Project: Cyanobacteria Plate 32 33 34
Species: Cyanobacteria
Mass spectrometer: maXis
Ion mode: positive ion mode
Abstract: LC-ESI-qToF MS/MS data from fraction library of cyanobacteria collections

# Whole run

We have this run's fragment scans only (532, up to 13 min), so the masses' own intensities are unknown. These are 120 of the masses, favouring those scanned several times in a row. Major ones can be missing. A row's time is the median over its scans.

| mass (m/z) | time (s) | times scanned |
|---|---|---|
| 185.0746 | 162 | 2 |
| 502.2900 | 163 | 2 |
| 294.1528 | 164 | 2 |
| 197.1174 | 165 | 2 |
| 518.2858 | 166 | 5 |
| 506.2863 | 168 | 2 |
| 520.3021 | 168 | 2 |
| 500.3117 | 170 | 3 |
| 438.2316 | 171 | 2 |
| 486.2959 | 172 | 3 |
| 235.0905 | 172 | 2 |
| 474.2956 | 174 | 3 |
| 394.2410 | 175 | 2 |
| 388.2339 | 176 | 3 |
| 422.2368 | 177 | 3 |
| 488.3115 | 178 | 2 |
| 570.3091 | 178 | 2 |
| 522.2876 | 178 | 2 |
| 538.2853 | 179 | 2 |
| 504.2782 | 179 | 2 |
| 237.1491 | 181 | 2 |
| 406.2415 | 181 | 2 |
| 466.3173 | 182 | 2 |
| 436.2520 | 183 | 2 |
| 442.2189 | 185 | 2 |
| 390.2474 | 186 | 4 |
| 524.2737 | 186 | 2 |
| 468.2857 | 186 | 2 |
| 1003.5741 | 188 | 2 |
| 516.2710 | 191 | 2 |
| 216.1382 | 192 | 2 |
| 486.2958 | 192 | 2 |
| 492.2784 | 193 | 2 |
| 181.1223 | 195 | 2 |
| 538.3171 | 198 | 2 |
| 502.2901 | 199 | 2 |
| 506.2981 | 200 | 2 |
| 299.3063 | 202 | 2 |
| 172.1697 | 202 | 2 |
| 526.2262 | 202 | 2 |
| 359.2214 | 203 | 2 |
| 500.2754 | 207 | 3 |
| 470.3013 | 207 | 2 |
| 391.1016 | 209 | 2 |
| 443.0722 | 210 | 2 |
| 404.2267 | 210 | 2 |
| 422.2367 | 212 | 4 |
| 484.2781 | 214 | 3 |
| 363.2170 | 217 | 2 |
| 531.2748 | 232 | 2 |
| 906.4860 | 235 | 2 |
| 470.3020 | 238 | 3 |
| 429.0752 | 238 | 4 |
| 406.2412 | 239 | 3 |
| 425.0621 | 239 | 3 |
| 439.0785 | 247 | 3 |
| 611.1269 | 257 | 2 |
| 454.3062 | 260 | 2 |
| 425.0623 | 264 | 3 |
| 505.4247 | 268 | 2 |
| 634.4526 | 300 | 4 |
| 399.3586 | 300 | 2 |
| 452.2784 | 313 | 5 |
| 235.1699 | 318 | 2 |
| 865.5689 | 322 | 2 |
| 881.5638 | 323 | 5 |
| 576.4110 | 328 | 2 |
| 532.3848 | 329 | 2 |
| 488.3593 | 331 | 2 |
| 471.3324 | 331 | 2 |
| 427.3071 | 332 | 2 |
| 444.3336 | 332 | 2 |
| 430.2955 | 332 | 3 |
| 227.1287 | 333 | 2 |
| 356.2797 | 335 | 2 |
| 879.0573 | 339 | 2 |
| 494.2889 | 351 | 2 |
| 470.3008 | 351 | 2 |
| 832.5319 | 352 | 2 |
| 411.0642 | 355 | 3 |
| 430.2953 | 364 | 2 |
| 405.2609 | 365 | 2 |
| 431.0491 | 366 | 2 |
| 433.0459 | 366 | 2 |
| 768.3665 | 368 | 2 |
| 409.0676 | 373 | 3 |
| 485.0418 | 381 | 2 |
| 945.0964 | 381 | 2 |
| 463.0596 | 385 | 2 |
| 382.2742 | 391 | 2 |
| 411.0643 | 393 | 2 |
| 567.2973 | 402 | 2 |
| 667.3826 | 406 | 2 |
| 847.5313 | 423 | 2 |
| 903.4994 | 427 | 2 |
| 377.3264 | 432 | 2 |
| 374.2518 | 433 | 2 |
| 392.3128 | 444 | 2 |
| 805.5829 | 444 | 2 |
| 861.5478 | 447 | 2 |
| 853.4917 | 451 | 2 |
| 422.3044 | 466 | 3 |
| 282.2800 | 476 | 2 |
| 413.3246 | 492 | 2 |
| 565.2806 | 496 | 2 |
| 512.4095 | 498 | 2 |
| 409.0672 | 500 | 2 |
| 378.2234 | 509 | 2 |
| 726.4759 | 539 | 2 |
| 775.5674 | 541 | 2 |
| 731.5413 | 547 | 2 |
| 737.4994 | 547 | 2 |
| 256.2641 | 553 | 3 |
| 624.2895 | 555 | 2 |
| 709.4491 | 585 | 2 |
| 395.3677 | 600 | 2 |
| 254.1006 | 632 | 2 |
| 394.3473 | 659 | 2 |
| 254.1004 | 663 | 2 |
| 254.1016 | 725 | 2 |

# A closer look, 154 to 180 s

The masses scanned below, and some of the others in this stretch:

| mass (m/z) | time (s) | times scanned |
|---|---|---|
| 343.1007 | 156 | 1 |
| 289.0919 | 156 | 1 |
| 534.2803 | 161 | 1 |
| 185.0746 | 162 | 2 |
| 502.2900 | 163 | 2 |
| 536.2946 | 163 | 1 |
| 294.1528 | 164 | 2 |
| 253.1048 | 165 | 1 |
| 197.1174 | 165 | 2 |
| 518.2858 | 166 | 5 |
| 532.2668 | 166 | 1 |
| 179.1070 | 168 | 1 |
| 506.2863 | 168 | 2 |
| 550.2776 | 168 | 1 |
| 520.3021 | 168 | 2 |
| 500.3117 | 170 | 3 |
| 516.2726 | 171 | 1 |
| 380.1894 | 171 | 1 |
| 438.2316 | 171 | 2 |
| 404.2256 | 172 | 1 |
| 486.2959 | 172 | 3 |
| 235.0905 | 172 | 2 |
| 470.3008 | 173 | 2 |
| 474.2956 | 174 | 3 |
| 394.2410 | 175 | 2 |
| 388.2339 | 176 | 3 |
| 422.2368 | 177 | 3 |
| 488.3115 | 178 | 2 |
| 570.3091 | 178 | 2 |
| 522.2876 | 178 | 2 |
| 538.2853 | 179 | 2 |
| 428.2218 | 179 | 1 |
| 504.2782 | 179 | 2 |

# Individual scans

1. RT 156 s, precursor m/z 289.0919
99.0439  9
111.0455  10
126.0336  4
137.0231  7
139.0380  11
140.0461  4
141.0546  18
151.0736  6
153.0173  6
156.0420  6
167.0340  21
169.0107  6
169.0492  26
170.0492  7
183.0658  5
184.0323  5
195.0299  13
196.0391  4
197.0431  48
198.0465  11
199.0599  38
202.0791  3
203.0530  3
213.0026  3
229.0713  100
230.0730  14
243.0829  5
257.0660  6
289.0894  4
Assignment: Ion C12H17O8+, likely [M+H]+ of C12H16O8; structure open. Confidence 0.93.
Peaks: 289.0894: C12H17O8+ (precursor); 257.0660: C11H13O7+ (loss of CH4O); 229.0713: C10H13O6+ (loss of C2H4O2); 199.0599: C9H11O5+ (loss of C3H6O3); 197.0431: C9H9O5+ (loss of C3H8O3); 195.0299: C9H7O5+; 183.0658: C9H11O4+; 169.0492: C8H9O4+; 167.0340: C8H7O4+; 153.0173: C7H5O4+; 141.0546: C7H9O3+; 139.0380: C7H7O3+; 137.0231: C7H5O3+; 99.0439: C5H7O2+

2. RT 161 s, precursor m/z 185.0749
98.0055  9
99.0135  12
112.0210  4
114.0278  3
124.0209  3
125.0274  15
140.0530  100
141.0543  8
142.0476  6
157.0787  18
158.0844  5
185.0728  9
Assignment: Ion C8H13N2OS+, likely [M+H]+ of C8H12N2OS; structure open. Confidence 0.99. Class: Azoles.
Peaks: 185.0728: C8H13N2OS+ (precursor); 157.0787: C7H13N2S+ (loss of CO); 140.0530: C7H10NS+ (loss of CH3NO); 112.0210: C5H6NS+ (loss of C3H7NO); 98.0055: C4H4NS+ (loss of C4H9NO)

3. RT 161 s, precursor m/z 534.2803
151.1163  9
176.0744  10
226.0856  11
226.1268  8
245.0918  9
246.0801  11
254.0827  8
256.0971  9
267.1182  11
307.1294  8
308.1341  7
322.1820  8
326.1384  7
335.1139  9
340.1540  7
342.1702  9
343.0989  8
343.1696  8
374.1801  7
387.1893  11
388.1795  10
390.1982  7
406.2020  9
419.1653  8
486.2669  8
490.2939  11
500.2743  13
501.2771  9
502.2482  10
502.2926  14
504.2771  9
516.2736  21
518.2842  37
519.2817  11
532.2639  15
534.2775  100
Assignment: Ranked ion formulas (unconfirmed): C27H40N3O8+, score 0.23. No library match.

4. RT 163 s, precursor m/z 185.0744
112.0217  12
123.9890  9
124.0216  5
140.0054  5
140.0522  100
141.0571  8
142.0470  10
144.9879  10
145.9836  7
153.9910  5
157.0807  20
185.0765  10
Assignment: Losses from the precursor: CH3NO to 140.0522. Ranked ion formulas (unconfirmed): C8H13N2OS+, score 0.14. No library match.

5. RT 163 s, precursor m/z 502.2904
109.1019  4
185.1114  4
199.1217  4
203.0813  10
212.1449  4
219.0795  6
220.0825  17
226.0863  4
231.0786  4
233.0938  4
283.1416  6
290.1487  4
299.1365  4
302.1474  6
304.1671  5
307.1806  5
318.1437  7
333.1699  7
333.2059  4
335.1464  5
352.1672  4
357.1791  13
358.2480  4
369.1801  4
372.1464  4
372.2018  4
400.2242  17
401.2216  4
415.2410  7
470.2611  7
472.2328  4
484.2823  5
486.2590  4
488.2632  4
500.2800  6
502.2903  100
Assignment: Losses from the precursor: CH4O to 470.2611. Low-mass fragments fit 109.1019 C8H13+. Ranked ion formulas (unconfirmed): C23H46NNaO7P+, score 0.42; C27H40N3O6+, score 0.40. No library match.

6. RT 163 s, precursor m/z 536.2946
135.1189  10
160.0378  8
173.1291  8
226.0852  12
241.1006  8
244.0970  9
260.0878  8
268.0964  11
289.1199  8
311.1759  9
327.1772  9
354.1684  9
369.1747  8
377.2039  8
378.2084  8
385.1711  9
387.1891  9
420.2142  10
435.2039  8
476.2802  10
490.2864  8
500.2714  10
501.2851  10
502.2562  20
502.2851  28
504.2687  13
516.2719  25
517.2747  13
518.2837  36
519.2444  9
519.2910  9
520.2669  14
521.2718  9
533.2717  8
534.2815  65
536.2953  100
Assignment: Losses from the precursor: H2O to 518.2837, CH4O to 504.2687, 2 H2O to 500.2714, CH2O2 to 490.2864. No formula scored well. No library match.

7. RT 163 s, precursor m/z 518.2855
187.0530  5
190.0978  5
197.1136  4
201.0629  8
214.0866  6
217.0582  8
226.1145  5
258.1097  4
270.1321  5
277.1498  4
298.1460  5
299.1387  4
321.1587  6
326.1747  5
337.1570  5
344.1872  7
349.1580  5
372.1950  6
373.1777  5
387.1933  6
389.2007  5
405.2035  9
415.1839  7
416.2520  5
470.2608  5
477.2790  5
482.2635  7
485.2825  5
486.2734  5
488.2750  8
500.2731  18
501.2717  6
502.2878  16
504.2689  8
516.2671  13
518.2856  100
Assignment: Losses from the precursor: H2O to 500.2731, CH2O to 488.2750, 2 H2O to 482.2635. Ranked ion formulas (unconfirmed): C27H40N3O7+, score 0.26. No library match.

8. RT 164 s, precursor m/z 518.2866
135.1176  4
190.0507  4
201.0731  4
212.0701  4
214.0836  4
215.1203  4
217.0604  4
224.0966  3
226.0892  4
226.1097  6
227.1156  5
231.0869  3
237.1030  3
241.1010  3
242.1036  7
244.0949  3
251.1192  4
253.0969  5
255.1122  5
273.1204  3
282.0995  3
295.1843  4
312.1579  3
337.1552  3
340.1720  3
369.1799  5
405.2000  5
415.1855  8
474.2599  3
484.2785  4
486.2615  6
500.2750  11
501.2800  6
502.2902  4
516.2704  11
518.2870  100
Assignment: Losses from the precursor: H2O to 500.2750, CH4O to 486.2615. Low-mass fragments fit 135.1176 C10H15+. Ranked ion formulas (unconfirmed): C27H40N3O7+, score 0.50. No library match.

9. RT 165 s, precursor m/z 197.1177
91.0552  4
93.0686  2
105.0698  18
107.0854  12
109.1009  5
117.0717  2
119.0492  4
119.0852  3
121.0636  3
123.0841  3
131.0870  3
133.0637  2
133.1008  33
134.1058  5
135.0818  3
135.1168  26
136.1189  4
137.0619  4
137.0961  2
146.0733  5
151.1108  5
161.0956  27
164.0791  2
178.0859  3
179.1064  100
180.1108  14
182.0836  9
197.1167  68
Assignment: The ion is C11H17O3+. Confidence 1.00.
Peaks: 197.1167: C11H17O3+ (precursor); 179.1064: C11H15O2+ (loss of H2O); 161.0956: C11H13O+ (loss of 2 H2O); 151.1108: C10H15O+ (loss of CH2O2); 135.1168: C10H15+ (loss of CH2O3); 133.1008: C10H13+ (loss of CH2O2 + H2O); 109.1009: C8H13+ (loss of C3H4O3); 107.0854: C8H11+ (loss of C3H6O3); 105.0698: C8H9+ (loss of C3H8O3)

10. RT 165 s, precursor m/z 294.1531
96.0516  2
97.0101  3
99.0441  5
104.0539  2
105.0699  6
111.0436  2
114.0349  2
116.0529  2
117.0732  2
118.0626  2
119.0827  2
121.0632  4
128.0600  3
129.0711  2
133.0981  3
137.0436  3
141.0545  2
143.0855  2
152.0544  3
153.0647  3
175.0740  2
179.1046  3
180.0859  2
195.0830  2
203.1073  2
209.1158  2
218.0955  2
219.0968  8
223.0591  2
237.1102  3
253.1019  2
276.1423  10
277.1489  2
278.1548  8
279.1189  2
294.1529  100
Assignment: Best ion formula, uncertain: C12H24NO7+. This spectrum alone may not be enough to confirm it.

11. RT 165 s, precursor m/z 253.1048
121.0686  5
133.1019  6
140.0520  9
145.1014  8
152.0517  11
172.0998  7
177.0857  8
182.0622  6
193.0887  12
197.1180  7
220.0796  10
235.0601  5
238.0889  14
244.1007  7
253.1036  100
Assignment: Best ion formula, uncertain: C11H18NaO5+. This scan alone may not settle the call.

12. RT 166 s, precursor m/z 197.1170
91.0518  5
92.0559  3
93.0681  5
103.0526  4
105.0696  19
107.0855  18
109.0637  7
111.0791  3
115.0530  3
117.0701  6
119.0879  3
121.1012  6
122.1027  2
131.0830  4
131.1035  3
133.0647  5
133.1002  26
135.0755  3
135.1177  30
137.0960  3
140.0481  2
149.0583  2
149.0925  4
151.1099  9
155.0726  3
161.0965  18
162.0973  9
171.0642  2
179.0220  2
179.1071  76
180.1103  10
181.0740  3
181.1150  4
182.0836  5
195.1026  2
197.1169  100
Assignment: The ion is C11H17O3+. Confidence 1.00. Class: Benzofurans.
Peaks: 197.1169: C11H17O3+ (precursor); 179.1071: C11H15O2+ (loss of H2O); 161.0965: C11H13O+ (loss of 2 H2O); 135.1177: C10H15+ (loss of CH2O3); 133.1002: C10H13+ (loss of CH2O2 + H2O); 133.0647: C9H9O+; 121.1012: C9H13+ (loss of C2H4O3); 117.0701: C9H9+; 109.0637: C7H9O+ (loss of C4H8O2); 107.0855: C8H11+ (loss of C3H6O3); 105.0696: C8H9+ (loss of C3H8O3)

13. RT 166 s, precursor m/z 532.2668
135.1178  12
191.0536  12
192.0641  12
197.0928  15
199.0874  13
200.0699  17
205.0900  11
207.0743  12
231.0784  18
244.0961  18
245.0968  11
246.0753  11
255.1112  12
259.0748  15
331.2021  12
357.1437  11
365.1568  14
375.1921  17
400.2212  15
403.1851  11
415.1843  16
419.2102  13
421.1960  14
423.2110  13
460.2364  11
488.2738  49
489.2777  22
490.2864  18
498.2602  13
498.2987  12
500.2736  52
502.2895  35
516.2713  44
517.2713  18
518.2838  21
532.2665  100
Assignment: Losses from the precursor: CO2 to 488.2738. Low-mass fragments fit 135.1178 C10H15+. Ranked ion formulas (unconfirmed): C25H43NO9P+, score 0.15. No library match.

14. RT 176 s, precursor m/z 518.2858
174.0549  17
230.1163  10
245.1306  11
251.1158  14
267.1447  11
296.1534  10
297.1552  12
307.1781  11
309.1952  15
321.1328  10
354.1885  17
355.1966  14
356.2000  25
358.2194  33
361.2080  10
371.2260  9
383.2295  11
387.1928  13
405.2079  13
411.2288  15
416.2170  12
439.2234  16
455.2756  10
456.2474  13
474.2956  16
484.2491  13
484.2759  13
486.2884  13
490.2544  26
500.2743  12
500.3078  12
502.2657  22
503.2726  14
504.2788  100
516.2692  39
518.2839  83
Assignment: Losses from the precursor: H2O to 500.2743, C2H4 to 490.2544, CO2 to 474.2956. No formula scored well. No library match.

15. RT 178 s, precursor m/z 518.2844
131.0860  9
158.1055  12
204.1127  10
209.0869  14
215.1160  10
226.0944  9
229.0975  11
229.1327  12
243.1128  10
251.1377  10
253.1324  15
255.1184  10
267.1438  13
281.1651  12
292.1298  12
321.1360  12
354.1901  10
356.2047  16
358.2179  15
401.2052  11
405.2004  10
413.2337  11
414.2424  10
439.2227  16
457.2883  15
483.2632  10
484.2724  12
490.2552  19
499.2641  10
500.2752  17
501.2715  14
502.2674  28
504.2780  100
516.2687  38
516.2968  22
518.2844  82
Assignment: Losses from the precursor: H2O to 500.2752. Low-mass fragments fit 131.0860 C10H11+. No formula scored well. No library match.

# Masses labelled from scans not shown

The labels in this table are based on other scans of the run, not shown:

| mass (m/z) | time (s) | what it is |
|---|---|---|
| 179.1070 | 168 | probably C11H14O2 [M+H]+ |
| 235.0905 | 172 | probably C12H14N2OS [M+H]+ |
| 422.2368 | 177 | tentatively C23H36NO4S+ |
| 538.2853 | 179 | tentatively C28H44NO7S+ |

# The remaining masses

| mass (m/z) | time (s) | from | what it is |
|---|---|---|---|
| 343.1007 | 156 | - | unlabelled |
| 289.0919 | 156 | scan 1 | probably C12H16O8 [M+H]+ |
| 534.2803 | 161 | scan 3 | unlabelled |
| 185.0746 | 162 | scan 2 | probably C8H12N2OS [M+H]+ |
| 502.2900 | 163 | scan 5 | unlabelled |
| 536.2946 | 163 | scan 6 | unlabelled |
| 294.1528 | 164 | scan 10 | tentatively C12H24NO7+ |
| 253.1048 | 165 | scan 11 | tentatively C11H18NaO5+ |
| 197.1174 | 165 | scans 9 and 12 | C11H17O3+ |
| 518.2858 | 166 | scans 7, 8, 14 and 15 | unlabelled |
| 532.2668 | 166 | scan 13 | unlabelled |
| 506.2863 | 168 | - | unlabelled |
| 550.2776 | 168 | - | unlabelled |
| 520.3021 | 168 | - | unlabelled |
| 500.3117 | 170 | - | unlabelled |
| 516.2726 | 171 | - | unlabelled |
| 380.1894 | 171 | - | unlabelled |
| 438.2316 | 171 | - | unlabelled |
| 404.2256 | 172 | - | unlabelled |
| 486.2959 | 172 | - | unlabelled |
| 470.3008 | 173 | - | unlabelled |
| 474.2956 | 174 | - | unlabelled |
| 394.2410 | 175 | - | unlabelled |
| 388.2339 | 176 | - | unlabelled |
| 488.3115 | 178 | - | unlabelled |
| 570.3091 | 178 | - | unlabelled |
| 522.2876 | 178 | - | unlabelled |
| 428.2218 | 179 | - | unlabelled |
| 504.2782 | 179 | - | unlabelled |